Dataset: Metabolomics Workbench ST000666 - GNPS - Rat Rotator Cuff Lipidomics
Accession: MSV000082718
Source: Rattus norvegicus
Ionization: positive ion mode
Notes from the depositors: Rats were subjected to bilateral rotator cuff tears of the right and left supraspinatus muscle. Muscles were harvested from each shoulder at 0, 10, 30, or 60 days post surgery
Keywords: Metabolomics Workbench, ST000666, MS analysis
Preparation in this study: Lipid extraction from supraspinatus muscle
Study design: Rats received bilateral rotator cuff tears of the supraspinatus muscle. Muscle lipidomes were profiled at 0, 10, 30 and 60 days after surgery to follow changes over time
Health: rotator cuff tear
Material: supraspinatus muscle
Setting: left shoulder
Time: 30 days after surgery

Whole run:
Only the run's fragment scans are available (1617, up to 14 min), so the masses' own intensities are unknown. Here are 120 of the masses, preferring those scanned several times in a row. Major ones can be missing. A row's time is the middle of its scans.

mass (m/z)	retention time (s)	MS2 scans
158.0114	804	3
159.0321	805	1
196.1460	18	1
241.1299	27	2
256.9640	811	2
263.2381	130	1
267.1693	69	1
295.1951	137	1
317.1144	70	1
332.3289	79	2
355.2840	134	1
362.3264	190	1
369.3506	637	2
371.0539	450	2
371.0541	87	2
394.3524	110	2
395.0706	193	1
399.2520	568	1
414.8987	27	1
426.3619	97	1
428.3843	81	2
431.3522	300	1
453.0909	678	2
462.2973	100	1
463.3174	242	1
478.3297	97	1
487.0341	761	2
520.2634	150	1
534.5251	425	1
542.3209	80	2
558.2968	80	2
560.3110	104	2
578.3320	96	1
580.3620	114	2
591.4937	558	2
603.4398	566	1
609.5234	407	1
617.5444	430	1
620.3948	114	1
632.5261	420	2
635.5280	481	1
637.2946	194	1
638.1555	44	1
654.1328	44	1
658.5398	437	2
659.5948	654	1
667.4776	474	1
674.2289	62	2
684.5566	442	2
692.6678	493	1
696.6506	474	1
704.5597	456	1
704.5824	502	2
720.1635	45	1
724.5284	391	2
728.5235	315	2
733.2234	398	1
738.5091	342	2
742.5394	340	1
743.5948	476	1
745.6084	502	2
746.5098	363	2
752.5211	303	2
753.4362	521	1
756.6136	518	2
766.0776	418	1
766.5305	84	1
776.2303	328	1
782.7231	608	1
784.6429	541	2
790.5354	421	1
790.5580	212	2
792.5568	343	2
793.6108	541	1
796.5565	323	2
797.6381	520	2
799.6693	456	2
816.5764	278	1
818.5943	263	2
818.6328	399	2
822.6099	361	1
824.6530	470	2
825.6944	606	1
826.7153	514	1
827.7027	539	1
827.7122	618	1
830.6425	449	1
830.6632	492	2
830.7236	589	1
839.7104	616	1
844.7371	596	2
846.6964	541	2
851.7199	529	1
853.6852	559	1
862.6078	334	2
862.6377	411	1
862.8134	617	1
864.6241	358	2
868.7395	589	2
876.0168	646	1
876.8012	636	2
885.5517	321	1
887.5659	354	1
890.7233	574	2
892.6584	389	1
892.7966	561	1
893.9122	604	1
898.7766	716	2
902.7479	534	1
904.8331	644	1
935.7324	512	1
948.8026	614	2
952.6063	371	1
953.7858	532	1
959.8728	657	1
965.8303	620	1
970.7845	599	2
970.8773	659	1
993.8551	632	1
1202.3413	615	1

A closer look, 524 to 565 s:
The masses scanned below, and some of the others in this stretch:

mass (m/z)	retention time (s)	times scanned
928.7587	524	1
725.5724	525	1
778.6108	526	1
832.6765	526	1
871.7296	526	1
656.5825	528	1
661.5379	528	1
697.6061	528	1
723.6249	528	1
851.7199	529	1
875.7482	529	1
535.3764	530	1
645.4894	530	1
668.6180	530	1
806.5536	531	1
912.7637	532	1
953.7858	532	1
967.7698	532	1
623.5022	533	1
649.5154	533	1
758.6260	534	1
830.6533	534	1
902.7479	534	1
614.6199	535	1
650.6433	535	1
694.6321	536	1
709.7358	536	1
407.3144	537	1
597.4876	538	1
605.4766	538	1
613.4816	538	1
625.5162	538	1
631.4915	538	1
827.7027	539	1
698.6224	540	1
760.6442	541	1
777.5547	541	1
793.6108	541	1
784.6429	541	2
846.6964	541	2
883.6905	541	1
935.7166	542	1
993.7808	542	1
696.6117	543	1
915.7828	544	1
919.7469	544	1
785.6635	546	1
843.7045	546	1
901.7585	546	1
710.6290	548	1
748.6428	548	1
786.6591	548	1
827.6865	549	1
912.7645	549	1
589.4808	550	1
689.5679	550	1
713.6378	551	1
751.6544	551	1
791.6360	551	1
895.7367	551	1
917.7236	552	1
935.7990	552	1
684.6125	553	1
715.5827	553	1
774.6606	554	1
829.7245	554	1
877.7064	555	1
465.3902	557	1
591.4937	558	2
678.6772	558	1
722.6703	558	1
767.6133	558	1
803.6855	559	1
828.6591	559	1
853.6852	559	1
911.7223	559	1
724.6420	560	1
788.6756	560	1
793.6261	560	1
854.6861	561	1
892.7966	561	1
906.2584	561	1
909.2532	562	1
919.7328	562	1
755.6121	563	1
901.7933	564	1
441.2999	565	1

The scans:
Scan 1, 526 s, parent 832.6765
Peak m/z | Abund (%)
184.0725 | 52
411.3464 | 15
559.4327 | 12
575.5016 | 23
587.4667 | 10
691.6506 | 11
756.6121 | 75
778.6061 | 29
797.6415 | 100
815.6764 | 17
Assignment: The ion is best explained as C47H95NO8P+.
Peak assignments:
  184.0725: C5H15NO4P+
  411.3464: C25H47O4+
  797.6415: C47H90O7P+ (loss of H2O + NH3)

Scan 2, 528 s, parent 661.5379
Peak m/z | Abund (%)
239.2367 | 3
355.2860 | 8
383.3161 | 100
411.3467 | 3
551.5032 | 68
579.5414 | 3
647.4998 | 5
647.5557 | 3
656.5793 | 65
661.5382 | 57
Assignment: Ion C39H74NaO6+, likely [M+Na]+ of C39H74O6; structure open. Class: Glycerolipids.
Peak assignments:
  355.2860: C21H39O4+
  383.3161: C23H43O4+
  661.5382: C39H74NaO6+ (precursor)

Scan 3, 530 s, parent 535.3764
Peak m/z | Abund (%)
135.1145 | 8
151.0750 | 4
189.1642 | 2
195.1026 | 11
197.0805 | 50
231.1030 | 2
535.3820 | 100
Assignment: Ranked ion formulas (unconfirmed): C33H52NaO4+, score 0.11. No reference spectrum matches.

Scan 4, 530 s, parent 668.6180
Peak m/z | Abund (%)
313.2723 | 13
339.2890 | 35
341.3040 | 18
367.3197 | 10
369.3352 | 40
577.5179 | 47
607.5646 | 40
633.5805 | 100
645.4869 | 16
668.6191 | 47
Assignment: [M+NH4]+ of DG 38:1, C41H78O5 (rule-based lipid annotation).
Peak assignments:
  313.2723: C19H37O3+
  339.2890: C21H39O3+
  341.3040: C21H41O3+
  367.3197: C23H43O3+
  369.3352: C23H45O3+
  607.5646: C39H75O4+ (loss of C2H7NO)
  633.5805: C41H77O4+ (loss of H2O + NH3)
  668.6191: C41H82NO5+ (precursor)

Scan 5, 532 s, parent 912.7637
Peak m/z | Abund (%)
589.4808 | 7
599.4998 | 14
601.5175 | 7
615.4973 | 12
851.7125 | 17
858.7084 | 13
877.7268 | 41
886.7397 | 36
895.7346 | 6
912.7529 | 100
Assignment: Losses from the precursor: NH3 to 895.7346, H2O + NH3 to 877.7268. No confident formula. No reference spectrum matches.

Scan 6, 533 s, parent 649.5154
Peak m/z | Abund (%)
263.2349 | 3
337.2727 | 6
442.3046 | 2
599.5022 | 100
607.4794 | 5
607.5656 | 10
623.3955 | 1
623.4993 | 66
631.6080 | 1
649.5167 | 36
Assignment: Likely inorganic or metal-containing ion.

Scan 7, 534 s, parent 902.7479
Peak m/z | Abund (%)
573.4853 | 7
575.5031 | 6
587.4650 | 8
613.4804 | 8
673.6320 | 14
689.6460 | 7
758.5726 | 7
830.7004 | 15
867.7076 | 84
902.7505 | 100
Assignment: Ion formula probably C55H100NO8+.
Peak assignments:
  573.4853: C37H65O4+
  575.5031: C37H67O4+
  587.4650: C37H63O5+
  613.4804: C39H65O5+
  673.6320: C41H85O6+
  689.6460: C45H85O4+
  830.7004: C55H92NO4+
  867.7076: C55H95O7+ (loss of H2O + NH3)
  902.7505: C55H100NO8+ (precursor)

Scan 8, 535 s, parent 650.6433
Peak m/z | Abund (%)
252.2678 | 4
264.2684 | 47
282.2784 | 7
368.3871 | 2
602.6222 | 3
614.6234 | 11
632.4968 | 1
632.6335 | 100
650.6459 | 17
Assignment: Fragments are those of a ceramide. Mass fits Cer 18:1;O2/24:0, C42H83NO3, as [M+H]+.
Peak assignments:
  252.2678: C17H34N+
  264.2684: C18H34N+
  282.2784: C18H36NO+
  614.6234: C42H80NO+ (loss of 2 H2O)
  632.6335: C42H82NO2+ (loss of H2O)
  650.6459: C42H84NO3+ (precursor)

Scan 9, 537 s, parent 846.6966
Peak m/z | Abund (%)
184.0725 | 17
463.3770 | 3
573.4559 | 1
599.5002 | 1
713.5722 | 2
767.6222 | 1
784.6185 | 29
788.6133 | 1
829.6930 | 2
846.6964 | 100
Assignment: Lipid: PC 40:0 (C48H96NO8P, [M+H]+).
Peak assignments:
  184.0725: C5H15NO4P+
  463.3770: C29H51O4+
  784.6185: C45H87NO7P+
  788.6133: C44H87NO8P+ (loss of C4H10)
  846.6964: C48H97NO8P+ (precursor)

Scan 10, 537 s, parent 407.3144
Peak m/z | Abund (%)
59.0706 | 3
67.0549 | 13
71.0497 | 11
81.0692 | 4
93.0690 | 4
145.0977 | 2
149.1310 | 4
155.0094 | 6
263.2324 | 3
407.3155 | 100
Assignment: Ion formula probably C25H43O4+.
Peak assignments:
  67.0549: C5H7+
  71.0497: C4H7O+
  81.0692: C6H9+
  93.0690: C7H9+
  407.3155: C25H43O4+ (precursor)

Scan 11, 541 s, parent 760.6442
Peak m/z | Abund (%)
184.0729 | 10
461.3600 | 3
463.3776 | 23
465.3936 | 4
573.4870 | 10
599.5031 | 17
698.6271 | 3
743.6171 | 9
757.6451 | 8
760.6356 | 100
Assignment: triacylglycerol; TG 44:4; C47H82O6; [M+NH4]+.
Peak assignments:
  461.3600: C29H49O4+
  463.3776: C29H51O4+
  465.3936: C29H53O4+
  573.4870: C37H65O4+
  599.5031: C39H67O4+
  743.6171: C47H83O6+ (loss of NH3)

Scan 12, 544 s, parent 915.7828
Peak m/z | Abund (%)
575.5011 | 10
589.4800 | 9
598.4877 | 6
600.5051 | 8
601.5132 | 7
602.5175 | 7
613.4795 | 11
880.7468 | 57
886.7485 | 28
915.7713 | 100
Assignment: Ion formula probably C57H104NO7+. The selected precursor is its M+1 isotope peak.

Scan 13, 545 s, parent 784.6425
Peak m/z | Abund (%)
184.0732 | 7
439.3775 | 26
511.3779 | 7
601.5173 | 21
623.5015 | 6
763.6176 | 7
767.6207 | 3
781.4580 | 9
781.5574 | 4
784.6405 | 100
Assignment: triacylglycerol; TG 46:6; C49H82O6; [M+NH4]+.
Peak assignments:
  439.3775: C27H51O4+
  511.3779: C33H51O4+
  601.5173: C39H69O4+
  623.5015: C41H67O4+
  767.6207: C49H83O6+ (loss of NH3)
  784.6405: C49H86NO6+ (precursor)

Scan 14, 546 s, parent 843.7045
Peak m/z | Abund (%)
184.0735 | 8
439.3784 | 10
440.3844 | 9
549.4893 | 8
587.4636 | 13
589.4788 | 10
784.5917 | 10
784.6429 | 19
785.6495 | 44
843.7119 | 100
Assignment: Ion formula probably C53H95O7+. This ion alone may not settle the call.

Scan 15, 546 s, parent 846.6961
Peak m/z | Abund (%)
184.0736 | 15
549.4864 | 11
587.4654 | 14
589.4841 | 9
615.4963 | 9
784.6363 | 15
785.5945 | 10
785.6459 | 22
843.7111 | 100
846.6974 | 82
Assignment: Ion formula probably C48H97NO8P+.

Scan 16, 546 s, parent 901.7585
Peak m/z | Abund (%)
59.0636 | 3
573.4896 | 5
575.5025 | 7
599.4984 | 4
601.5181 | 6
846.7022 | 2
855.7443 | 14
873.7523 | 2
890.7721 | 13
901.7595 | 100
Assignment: Ion formula probably C55H101N2O7+. This ion alone may not settle the call.

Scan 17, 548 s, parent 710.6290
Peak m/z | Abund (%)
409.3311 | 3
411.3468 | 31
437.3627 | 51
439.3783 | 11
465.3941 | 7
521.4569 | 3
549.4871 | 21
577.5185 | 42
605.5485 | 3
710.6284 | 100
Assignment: Level 3: TG 40:1 | C43H80O6 | [M+NH4]+.
Peak assignments:
  409.3311: C25H45O4+
  411.3468: C25H47O4+
  437.3627: C27H49O4+
  439.3783: C27H51O4+
  465.3941: C29H53O4+
  521.4569: C33H61O4+
  549.4871: C35H65O4+
  577.5185: C37H69O4+
  605.5485: C39H73O4+
  710.6284: C43H84NO6+ (precursor)

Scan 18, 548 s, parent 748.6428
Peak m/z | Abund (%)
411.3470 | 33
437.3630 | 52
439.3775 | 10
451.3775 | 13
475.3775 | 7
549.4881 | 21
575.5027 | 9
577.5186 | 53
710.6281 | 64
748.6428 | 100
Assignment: Ion formula probably C46H86NO6+. This scan alone may not settle the call.
Peak assignments:
  411.3470: C25H47O4+
  437.3630: C27H49O4+
  439.3775: C27H51O4+
  451.3775: C28H51O4+
  475.3775: C30H51O4+
  549.4881: C35H65O4+
  575.5027: C37H67O4+
  577.5186: C37H69O4+
  710.6281: C43H84NO6+ (loss of C3H2)
  748.6428: C46H86NO6+ (precursor)

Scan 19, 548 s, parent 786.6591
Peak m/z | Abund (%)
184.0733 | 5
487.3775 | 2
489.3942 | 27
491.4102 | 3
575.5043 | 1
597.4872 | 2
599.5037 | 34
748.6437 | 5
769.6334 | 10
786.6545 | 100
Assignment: Level 3: TG 46:5 | C49H84O6 | [M+NH4]+.
Peak assignments:
  487.3775: C31H51O4+
  489.3942: C31H53O4+
  491.4102: C31H55O4+
  597.4872: C39H65O4+
  599.5037: C39H67O4+
  748.6437: C46H86NO6+ (loss of C3H2)
  769.6334: C49H85O6+ (loss of NH3)
  786.6545: C49H88NO6+ (precursor)

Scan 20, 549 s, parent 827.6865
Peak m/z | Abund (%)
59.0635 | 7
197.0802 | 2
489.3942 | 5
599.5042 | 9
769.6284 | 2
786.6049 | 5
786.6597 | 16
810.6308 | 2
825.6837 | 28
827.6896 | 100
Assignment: Composition C51H91N2O6+; not identified further. This ion alone may not settle the call.

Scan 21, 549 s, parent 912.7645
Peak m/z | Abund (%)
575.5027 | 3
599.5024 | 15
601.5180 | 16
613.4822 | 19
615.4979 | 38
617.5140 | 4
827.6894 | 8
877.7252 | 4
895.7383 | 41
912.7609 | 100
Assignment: Ion formula probably C57H102NO7+.
Peak assignments:
  575.5027: C37H67O4+
  599.5024: C39H67O4+
  601.5180: C39H69O4+
  613.4822: C39H65O5+
  615.4979: C39H67O5+
  617.5140: C39H69O5+
  827.6894: C56H91O4+
  877.7252: C57H97O6+ (loss of H2O + NH3)
  895.7383: C57H99O7+ (loss of NH3)
  912.7609: C57H102NO7+ (precursor)

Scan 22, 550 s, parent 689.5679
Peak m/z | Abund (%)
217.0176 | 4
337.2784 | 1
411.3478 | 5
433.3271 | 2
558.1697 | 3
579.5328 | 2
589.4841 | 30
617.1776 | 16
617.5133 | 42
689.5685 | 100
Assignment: Ion formula probably C41H78NaO6+. This ion alone may not settle the call.

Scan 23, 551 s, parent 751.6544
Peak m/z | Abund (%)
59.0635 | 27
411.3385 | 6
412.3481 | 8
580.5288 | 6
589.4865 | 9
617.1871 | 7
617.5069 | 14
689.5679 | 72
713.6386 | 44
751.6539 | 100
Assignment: Ion formula probably C45H87N2O6+. This ion alone may not settle the call.

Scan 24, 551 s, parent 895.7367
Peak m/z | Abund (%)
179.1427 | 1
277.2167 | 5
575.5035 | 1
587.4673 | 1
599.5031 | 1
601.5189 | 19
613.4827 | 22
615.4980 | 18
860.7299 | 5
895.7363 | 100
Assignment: Ion formula probably C57H99O7+. This scan alone may not settle the call.
Possible structures for C57H98O7 [M+H]+ (probability):
  CCCCCCCC=CCC=CCCCCCCCCCCCC(=O)OCC1OC(OC2CCC3(C)C(=CCC4C3CCC3(C)C(C(C)CCCC(C)C)CCC43)C2)C(O)C(O)C1O, p=0.10
  CCCCCCCCC=CCCCCCCCC(=O)OCCCCCCC(CCCCCCOC(=O)CCCCCCCC=CCCCCCCCC)OC(=O)Oc1ccc(C)cc1, p=0.06
  CCCCCCCCC=CCCCCCCCCCCCC(=O)OCC1OC(OC2CCC3(C)C(=CCC4C3CCC3(C)C(C(C)C=CC(CC)C(C)C)CCC43)C2)C(O)C(O)C1O, p=0.03
  something else, p=0.81
Peak assignments:
  179.1427: C12H19O+
  277.2167: C18H29O2+
  575.5035: C37H67O4+
  587.4673: C37H63O5+
  599.5031: C39H67O4+
  601.5189: C39H69O4+
  613.4827: C39H65O5+
  615.4980: C39H67O5+
  860.7299: C57H96O5+•
  895.7363: C57H99O7+ (precursor)

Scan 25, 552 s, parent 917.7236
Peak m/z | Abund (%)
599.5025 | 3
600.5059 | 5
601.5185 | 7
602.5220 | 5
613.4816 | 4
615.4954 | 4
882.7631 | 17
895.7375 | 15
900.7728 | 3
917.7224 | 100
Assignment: Ion formula probably C57H98NaO7+. This ion alone may not settle the call.

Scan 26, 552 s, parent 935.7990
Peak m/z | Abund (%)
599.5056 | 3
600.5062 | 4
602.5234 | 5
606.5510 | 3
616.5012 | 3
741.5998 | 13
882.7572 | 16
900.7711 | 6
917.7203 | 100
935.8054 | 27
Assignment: Ion formula probably C56H107N2O8+. This ion alone may not settle the call.

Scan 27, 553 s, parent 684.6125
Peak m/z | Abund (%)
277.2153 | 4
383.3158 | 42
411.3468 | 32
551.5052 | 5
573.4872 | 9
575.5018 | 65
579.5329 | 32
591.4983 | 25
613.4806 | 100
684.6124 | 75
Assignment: Lipid: TG 38:0 (C41H78O6, [M+NH4]+).
Peak assignments:
  277.2153: C18H29O2+
  383.3158: C23H43O4+
  411.3468: C25H47O4+
  551.5052: C35H67O4+
  579.5329: C37H71O4+
  684.6124: C41H82NO6+ (precursor)

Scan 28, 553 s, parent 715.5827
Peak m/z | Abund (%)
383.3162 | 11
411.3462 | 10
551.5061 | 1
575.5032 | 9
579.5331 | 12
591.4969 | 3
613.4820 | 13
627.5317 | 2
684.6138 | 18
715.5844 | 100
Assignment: Ion formula probably C43H80NaO6+. Class: Glycerolipids. This scan alone may not settle the call.
Peak assignments:
  383.3162: C23H43O4+
  551.5061: C35H67O4+
  613.4820: C37H66NaO5+
  715.5844: C43H80NaO6+ (precursor)

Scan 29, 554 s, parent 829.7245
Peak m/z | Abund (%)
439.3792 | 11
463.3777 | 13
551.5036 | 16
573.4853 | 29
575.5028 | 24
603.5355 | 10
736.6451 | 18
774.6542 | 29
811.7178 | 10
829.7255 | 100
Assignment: Ion formula probably C53H97O6+.
Peak assignments:
  439.3792: C27H51O4+
  463.3777: C29H51O4+
  551.5036: C35H67O4+
  573.4853: C37H65O4+
  575.5028: C37H67O4+
  603.5355: C39H71O4+
  811.7178: C53H95O5+ (loss of H2O)
  829.7255: C53H97O6+ (precursor)

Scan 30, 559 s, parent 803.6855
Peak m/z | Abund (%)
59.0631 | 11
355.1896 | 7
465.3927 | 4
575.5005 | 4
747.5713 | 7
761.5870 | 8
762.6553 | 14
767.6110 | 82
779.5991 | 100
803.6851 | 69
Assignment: Ion formula probably C49H91N2O6+. This ion alone may not settle the call. Much of the strong signal is not assigned to this ion.

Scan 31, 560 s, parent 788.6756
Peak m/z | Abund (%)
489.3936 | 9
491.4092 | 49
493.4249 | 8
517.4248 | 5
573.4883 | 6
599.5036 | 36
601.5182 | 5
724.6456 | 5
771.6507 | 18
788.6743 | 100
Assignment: Lipid: TG 46:4 (C49H86O6, [M+NH4]+).
Peak assignments:
  489.3936: C31H53O4+
  491.4092: C31H55O4+
  493.4249: C31H57O4+
  517.4248: C33H57O4+
  573.4883: C37H65O4+
  599.5036: C39H67O4+
  601.5182: C39H69O4+
  724.6456: C44H86NO6+ (loss of C5H4)
  771.6507: C49H87O6+ (loss of NH3)
  788.6743: C49H90NO6+ (precursor)

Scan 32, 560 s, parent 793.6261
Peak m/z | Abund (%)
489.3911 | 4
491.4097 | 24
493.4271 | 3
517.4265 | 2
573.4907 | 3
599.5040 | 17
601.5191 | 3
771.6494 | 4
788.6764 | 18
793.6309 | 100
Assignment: Elutes with scan 31, and together they fit one molecule, C49H86O6, as [M+NH4]+ there and [M+Na]+ here. The ion is then C49H86NaO6+.
Peak assignments:
  493.4271: C31H57O4+
  517.4265: C33H57O4+
  573.4907: C37H65O4+
  793.6309: C49H86NaO6+ (precursor)

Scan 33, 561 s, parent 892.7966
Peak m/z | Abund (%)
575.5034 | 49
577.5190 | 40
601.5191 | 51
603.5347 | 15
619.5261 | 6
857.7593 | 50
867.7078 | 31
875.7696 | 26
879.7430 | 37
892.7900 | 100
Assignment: Losses from the precursor: NH3 to 875.7696, H2O + NH3 to 857.7593. No confident formula. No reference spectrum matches.

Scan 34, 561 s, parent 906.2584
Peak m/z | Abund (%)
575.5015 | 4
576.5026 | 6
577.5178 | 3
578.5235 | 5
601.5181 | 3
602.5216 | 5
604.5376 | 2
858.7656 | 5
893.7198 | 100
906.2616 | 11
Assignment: Likely siloxane background ion. This scan alone may not settle the call.

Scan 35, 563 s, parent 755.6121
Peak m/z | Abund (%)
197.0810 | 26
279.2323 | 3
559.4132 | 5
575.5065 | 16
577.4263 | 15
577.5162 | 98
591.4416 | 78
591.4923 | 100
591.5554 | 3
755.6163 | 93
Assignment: Ion formula probably C46H84NaO6+. This ion alone may not settle the call.

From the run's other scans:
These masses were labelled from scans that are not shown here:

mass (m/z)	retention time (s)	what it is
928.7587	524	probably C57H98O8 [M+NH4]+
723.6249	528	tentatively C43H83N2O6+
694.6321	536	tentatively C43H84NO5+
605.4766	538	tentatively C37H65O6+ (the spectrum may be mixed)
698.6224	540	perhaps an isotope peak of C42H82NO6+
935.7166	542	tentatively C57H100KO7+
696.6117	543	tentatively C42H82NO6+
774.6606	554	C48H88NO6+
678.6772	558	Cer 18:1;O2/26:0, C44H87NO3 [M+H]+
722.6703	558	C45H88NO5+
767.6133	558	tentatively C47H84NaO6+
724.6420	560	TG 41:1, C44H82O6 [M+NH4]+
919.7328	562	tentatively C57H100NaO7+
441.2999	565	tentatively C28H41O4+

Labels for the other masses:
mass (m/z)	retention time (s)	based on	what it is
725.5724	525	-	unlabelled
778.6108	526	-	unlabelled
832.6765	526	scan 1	C47H95NO8P+
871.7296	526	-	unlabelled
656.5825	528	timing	probably [M+NH4]+ of the molecule that gives 661.5379 (C39H74O6)
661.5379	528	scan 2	probably C39H74O6 [M+Na]+
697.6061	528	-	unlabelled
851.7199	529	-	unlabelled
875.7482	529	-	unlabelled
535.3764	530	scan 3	unlabelled
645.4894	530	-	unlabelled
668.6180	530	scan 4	DG 38:1, C41H78O5 [M+NH4]+
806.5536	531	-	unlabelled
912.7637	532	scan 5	unlabelled
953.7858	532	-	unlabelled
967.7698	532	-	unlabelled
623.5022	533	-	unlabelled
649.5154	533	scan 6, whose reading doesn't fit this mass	unlabelled
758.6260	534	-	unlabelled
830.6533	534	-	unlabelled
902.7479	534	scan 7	tentatively C55H100NO8+
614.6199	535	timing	probably [M+H-2H2O]+ of the molecule that gives 650.6433 (Cer 18:1;O2/24:0)
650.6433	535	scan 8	Cer 18:1;O2/24:0, C42H83NO3 [M+H]+
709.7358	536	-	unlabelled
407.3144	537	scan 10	tentatively C25H43O4+
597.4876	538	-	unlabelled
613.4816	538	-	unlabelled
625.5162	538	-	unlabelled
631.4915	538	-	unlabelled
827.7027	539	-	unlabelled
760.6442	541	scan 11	TG 44:4, C47H82O6 [M+NH4]+
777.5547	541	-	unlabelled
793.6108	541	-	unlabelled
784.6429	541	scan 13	TG 46:6, C49H82O6 [M+NH4]+
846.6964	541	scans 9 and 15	PC 40:0, C48H96NO8P [M+H]+
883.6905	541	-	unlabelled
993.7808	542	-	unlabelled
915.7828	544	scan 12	perhaps an isotope peak of C57H104NO7+
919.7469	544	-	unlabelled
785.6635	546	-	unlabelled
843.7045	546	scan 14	tentatively C53H95O7+
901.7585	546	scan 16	tentatively C55H101N2O7+
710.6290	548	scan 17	TG 40:1, C43H80O6 [M+NH4]+
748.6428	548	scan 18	tentatively C46H86NO6+
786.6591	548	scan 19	TG 46:5, C49H84O6 [M+NH4]+
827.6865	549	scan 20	probably C51H91N2O6+
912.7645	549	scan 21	tentatively C57H102NO7+
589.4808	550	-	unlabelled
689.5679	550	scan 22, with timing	probably [M+Na]+ of the molecule that gives 684.6125 (TG 38:0)
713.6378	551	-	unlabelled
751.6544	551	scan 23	tentatively C45H87N2O6+
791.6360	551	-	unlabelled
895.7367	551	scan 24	tentatively C57H99O7+
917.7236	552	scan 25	tentatively C57H98NaO7+
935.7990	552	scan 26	tentatively C56H107N2O8+
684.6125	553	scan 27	TG 38:0, C41H78O6 [M+NH4]+
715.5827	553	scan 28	tentatively C43H80NaO6+
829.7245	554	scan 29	tentatively C53H97O6+
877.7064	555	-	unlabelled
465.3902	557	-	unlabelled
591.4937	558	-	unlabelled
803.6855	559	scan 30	tentatively C49H91N2O6+ (the spectrum may be mixed)
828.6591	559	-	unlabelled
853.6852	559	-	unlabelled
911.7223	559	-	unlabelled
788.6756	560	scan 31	TG 46:4, C49H86O6 [M+NH4]+
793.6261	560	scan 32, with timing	probably [M+Na]+ of the molecule that gives 788.6756 (TG 46:4)
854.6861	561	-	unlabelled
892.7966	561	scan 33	unlabelled
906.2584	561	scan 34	probably a siloxane background ion
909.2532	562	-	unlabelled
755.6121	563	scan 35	tentatively C46H84NaO6+
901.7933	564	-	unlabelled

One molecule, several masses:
- At 528 s, 2 masses probably come from one molecule, C39H74O6: 661.5379 [M+Na]+ and 656.5825 [M+NH4]+.
- At 535 s, 2 masses probably come from one molecule, Cer 18:1;O2/24:0 (C42H83NO3): 650.6433 [M+H]+ and 614.6199 [M+H-2H2O]+.
- At 553 s, 2 masses probably come from one molecule, TG 38:0 (C41H78O6): 684.6125 [M+NH4]+ and 689.5679 [M+Na]+.
- At 560 s, 2 masses probably come from one molecule, TG 46:4 (C49H86O6): 788.6756 [M+NH4]+ and 793.6261 [M+Na]+.